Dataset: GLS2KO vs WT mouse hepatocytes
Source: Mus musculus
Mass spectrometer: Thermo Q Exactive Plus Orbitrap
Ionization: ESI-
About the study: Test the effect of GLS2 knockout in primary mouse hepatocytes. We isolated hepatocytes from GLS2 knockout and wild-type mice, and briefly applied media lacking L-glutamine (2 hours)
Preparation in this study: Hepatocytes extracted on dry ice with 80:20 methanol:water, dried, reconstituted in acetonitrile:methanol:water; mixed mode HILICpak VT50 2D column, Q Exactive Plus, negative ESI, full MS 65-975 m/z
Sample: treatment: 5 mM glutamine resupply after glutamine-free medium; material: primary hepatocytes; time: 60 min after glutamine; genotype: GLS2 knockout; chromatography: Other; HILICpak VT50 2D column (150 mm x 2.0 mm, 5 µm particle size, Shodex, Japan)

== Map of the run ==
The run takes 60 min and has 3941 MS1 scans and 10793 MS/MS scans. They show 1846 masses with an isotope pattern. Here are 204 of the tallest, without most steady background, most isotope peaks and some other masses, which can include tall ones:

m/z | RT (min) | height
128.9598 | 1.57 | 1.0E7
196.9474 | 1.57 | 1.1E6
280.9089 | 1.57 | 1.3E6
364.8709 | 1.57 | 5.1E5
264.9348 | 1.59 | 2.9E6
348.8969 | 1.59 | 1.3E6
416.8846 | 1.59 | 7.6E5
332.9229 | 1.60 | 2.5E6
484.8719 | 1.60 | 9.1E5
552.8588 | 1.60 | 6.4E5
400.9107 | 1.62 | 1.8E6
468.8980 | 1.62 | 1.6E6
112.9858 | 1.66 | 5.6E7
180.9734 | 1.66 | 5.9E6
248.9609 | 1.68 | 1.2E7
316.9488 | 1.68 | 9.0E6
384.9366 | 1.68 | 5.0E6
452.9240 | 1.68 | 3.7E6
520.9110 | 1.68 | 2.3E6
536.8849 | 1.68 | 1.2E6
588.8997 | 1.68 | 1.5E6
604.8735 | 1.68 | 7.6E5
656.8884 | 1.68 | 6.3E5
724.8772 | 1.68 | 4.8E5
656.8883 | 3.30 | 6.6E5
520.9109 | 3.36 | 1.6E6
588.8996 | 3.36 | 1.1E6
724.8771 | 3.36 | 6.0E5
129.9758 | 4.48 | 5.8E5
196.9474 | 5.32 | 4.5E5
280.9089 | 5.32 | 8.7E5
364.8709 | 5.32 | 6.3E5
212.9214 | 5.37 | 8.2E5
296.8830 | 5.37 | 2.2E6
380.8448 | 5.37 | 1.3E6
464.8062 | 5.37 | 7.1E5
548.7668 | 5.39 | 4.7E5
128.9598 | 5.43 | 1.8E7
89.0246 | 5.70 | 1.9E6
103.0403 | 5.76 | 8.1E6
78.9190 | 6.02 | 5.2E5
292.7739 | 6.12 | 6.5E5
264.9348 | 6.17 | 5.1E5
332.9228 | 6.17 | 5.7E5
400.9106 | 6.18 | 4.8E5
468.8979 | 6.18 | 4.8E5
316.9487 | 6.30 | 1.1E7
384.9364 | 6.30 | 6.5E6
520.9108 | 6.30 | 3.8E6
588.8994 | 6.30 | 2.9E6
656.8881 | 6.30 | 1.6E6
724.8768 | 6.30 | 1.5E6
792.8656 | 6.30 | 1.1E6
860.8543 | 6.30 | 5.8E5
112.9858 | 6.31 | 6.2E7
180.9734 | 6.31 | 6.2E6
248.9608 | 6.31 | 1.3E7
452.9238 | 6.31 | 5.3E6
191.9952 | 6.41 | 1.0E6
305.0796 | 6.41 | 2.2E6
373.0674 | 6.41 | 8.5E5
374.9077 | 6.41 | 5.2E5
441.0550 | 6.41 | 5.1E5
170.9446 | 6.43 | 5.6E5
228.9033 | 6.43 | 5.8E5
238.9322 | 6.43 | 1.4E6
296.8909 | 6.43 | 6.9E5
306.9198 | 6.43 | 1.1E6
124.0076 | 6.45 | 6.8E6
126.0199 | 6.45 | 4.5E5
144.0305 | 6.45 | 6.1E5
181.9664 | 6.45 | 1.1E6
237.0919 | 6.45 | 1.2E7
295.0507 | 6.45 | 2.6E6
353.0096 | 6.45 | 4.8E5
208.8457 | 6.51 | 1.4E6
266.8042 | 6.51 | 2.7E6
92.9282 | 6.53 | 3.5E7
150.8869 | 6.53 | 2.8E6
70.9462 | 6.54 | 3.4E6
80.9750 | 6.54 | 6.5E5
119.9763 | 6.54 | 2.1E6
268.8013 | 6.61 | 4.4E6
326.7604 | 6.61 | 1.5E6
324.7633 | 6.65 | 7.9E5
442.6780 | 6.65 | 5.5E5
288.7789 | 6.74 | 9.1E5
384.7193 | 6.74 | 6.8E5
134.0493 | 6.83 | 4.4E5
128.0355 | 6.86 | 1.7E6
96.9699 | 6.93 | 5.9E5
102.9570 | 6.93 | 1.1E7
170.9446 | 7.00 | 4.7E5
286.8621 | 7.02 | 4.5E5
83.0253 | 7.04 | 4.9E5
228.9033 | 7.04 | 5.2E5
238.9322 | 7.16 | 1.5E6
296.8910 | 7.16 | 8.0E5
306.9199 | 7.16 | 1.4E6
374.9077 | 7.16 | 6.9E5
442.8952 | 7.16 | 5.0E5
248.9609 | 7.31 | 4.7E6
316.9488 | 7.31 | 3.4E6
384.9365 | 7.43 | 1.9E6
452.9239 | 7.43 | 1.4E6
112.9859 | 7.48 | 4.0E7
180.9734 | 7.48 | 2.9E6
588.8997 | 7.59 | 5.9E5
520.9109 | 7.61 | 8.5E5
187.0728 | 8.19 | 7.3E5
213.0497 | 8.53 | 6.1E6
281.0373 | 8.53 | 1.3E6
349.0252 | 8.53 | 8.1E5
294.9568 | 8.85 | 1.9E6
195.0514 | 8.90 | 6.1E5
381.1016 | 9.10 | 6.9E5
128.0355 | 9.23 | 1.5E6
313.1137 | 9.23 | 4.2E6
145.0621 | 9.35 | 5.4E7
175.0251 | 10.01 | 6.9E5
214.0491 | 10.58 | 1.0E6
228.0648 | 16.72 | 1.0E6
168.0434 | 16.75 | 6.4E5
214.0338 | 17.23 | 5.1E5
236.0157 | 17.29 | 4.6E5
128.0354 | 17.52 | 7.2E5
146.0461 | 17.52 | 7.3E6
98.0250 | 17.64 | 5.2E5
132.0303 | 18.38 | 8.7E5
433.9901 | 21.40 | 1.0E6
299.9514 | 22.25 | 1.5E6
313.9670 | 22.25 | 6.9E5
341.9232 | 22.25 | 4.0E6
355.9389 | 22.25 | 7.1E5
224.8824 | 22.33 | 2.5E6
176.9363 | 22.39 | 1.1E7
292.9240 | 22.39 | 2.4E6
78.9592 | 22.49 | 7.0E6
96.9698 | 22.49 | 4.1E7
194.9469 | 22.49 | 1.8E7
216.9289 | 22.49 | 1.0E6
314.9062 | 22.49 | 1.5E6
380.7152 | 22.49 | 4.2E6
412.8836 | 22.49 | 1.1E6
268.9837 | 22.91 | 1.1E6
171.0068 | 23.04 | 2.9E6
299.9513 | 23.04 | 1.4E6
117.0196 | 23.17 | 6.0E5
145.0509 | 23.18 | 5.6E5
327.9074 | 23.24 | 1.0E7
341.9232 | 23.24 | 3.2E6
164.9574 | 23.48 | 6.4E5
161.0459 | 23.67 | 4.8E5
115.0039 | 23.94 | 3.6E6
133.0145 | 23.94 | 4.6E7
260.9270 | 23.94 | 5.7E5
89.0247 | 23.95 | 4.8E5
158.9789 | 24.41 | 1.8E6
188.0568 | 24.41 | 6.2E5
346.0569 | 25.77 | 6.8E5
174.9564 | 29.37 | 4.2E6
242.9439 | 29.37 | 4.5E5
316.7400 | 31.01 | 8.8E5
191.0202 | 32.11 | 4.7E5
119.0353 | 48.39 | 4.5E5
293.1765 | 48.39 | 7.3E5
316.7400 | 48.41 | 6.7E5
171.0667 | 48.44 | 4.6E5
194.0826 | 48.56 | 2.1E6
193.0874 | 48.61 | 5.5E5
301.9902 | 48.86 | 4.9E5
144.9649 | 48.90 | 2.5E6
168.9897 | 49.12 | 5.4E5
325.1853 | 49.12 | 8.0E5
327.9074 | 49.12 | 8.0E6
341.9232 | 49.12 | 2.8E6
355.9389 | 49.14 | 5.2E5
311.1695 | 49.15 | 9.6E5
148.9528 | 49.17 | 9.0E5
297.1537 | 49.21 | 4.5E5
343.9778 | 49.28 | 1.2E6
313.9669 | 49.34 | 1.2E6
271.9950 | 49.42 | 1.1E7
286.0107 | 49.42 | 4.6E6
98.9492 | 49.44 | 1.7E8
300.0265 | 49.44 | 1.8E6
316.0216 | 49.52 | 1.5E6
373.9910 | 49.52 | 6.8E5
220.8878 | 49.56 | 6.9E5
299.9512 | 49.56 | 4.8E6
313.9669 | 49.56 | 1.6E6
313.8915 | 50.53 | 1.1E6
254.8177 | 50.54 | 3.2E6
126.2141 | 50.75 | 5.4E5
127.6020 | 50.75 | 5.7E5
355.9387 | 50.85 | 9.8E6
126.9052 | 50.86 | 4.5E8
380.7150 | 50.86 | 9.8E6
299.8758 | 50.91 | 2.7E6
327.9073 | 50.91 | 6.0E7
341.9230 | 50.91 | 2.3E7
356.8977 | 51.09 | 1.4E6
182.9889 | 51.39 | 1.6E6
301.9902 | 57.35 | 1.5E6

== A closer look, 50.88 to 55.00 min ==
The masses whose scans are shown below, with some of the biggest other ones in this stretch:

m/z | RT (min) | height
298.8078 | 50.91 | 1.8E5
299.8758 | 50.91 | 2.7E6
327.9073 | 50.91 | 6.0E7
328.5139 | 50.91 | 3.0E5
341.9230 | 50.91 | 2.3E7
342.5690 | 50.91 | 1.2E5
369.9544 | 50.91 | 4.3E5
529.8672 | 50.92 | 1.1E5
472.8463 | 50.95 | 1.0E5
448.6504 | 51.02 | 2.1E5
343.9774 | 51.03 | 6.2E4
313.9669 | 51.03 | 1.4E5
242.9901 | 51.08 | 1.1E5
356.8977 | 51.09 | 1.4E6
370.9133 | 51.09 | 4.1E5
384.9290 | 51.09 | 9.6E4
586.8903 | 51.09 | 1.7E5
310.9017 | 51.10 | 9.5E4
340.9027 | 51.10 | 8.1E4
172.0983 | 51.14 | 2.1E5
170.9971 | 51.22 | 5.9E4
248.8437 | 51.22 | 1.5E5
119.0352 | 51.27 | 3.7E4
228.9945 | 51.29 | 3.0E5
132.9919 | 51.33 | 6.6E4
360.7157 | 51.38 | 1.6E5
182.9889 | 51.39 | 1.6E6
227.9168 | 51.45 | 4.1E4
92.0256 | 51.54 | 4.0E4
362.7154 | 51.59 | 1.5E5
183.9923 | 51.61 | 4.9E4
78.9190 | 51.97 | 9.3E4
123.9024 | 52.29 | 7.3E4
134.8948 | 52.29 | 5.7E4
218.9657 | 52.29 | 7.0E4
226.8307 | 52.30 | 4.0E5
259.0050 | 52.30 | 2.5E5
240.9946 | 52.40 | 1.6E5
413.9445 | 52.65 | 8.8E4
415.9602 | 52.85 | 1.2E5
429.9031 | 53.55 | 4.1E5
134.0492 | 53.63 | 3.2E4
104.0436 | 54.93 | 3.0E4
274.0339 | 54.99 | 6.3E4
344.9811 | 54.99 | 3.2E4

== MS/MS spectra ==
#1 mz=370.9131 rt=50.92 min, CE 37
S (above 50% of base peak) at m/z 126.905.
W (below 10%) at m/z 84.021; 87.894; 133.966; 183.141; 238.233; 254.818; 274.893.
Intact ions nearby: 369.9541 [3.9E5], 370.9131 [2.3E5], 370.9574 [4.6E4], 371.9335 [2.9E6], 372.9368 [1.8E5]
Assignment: Reads as inorganic or metal-containing ion. Estimated probability 0.65.

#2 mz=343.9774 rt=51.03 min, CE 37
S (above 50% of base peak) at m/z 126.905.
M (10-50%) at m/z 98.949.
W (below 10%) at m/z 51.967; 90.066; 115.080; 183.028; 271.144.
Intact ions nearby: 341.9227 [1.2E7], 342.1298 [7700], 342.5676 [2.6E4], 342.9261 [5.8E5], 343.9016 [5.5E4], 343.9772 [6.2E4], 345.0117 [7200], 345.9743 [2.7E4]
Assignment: Reads as inorganic or metal-containing ion. Estimated probability 0.65.

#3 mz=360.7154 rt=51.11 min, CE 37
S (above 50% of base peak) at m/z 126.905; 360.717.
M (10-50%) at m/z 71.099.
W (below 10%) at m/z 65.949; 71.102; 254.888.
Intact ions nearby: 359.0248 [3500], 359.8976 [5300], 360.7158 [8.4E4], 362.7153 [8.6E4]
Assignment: Reads as inorganic or metal-containing ion. Estimated probability 0.65.

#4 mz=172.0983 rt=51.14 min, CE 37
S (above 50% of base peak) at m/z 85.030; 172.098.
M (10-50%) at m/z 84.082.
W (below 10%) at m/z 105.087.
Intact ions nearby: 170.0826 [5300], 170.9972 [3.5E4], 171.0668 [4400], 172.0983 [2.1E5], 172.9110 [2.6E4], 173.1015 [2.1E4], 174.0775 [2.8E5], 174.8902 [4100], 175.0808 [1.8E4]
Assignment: Ion C8H14NO3-, likely [M-H]- of C8H15NO3; structure open. Estimated probability 0.86.
Annotated peaks:
- 84.082 = C5H10N- (C3H4O3 lost)
- 85.030 = C4H5O2- (C4H9NO lost)
- 172.098 = C8H14NO3- precursor

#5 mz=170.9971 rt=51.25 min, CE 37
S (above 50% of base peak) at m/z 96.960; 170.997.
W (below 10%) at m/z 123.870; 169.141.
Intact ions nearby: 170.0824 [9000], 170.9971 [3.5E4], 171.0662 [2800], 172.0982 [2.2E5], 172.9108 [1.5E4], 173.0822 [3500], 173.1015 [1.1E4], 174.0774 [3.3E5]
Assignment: Ion formula C3H7O6S-; adduct and structure open. Estimated probability 0.96.
Annotated peaks:
- 96.960 = HO4S- (C3H6O2 lost)
- 170.997 = C3H7O6S- precursor

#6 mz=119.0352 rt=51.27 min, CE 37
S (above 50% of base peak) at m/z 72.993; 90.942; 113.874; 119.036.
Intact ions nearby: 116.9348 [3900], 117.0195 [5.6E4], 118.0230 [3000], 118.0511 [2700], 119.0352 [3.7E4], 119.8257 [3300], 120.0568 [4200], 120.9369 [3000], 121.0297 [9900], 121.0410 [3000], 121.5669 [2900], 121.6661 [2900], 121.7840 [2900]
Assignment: Ion formula C4H7O4-; adduct and structure open.

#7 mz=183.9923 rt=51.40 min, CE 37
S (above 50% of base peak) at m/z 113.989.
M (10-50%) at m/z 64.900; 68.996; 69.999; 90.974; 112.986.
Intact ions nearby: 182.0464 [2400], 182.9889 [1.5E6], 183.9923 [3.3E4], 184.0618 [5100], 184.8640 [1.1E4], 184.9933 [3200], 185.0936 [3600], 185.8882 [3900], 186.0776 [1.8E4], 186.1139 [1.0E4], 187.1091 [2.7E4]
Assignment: Ion formula C3HF6O2-; adduct and structure open. What was isolated is the M+1 isotope of that ion.

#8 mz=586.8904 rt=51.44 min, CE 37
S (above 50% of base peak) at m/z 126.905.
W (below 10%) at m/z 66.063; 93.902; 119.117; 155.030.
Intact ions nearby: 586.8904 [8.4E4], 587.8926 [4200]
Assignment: Reads as inorganic or metal-containing ion. Estimated probability 0.65.

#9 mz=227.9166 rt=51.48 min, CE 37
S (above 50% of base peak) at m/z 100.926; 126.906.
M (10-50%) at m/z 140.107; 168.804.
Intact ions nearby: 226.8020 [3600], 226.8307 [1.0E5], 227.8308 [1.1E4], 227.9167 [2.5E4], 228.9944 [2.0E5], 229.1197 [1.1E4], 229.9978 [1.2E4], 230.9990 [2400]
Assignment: Reads as inorganic or metal-containing ion. Estimated probability 0.65.

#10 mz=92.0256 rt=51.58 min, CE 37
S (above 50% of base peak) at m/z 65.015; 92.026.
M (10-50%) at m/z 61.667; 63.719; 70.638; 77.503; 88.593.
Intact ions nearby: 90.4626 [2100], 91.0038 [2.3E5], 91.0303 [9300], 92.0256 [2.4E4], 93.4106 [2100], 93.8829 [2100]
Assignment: Tentative composition C4H2N3-. Possibly formed in the source. Estimated probability 0.84.
Annotated peaks:
- 65.015 = C3HN2- (HCN lost)
- 92.026 = C4H2N3- precursor

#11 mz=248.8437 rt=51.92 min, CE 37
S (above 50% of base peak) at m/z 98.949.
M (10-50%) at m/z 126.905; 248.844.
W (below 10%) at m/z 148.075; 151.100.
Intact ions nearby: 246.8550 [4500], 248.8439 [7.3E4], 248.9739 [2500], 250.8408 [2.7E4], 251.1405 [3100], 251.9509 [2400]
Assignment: Reads as inorganic or metal-containing ion. Estimated probability 0.65.

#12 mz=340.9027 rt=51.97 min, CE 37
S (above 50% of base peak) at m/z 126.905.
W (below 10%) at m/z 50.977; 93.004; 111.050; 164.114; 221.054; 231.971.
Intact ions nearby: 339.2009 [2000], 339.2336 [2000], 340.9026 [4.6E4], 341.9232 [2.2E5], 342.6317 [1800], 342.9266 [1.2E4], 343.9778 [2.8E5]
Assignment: Reads as inorganic or metal-containing ion. Estimated probability 0.65.

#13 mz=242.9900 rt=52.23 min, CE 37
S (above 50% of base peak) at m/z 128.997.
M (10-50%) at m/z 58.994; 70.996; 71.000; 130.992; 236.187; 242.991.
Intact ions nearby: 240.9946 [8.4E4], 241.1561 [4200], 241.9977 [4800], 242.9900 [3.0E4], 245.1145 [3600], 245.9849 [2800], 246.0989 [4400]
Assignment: Tentative composition C5H2F7O3-. Much of the strong signal is not assigned to this ion.

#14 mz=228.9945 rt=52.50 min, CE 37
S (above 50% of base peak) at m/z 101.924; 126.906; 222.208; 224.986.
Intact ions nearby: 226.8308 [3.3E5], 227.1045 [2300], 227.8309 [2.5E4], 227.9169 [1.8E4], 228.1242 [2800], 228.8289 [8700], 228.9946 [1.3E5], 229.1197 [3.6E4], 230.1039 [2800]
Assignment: Reads as inorganic or metal-containing ion. Estimated probability 0.65.

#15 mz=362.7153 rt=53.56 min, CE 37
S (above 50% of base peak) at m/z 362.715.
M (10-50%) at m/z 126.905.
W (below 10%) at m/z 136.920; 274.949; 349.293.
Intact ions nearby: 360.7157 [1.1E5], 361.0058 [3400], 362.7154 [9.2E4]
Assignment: Reads as inorganic or metal-containing ion. Estimated probability 0.65.

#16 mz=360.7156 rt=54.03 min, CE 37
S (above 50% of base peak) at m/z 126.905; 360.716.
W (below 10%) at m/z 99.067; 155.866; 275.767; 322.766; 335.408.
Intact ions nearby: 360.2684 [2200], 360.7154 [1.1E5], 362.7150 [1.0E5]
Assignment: Reads as inorganic or metal-containing ion. Estimated probability 0.65.

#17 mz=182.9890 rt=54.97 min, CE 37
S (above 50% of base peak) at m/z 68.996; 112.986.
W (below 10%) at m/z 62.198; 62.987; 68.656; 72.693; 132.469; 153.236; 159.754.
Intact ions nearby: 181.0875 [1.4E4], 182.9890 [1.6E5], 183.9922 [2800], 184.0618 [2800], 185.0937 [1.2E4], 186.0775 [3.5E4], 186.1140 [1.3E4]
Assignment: Ion formula C3HF6O2-; adduct and structure open. Estimated probability 0.95.
Annotated peaks:
- 68.996 = CF3-
- 112.986 = C2F3O2- (CHF3 lost)

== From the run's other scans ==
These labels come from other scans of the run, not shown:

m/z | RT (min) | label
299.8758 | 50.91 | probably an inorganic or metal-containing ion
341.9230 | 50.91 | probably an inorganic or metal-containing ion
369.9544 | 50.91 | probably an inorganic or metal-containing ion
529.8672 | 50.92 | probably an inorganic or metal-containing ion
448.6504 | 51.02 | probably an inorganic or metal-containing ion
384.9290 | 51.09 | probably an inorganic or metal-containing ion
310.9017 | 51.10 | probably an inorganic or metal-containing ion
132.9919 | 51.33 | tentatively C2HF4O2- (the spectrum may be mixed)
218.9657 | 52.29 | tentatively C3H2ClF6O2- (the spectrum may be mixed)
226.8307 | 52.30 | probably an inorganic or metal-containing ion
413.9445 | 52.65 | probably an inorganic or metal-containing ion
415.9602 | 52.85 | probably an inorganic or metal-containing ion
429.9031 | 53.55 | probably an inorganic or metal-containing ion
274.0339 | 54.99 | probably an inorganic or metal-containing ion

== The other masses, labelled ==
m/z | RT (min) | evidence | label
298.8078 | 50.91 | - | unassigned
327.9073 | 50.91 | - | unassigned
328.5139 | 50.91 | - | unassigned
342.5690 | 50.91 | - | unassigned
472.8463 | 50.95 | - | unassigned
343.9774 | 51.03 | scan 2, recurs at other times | probably an inorganic or metal-containing ion (perhaps background, or a peak's tail)
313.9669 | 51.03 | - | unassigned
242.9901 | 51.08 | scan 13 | tentatively C5H2F7O3- (the spectrum may be mixed)
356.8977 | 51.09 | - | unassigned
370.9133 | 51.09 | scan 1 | probably an inorganic or metal-containing ion
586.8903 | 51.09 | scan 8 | probably an inorganic or metal-containing ion
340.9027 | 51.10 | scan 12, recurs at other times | probably an inorganic or metal-containing ion (perhaps background, or a peak's tail)
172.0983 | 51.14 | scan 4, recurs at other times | probably C8H15NO3 [M-H]- (perhaps background, or a peak's tail)
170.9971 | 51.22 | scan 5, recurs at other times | C3H7O6S- (perhaps background, or a peak's tail)
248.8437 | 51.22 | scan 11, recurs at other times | probably an inorganic or metal-containing ion (perhaps background, or a peak's tail)
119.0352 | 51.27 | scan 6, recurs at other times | probably C4H7O4- (perhaps background, or a peak's tail)
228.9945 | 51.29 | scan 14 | probably an inorganic or metal-containing ion
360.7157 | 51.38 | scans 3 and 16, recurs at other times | probably an inorganic or metal-containing ion (perhaps background, or a peak's tail)
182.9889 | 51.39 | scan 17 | C3HF6O2-
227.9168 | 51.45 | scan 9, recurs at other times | probably an inorganic or metal-containing ion (perhaps background, or a peak's tail)
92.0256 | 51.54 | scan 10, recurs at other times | tentatively C4H2N3- (perhaps background, or a peak's tail)
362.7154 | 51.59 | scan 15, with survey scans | probably an isotope peak of 360.7157
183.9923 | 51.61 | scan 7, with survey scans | probably an isotope peak of 182.9889
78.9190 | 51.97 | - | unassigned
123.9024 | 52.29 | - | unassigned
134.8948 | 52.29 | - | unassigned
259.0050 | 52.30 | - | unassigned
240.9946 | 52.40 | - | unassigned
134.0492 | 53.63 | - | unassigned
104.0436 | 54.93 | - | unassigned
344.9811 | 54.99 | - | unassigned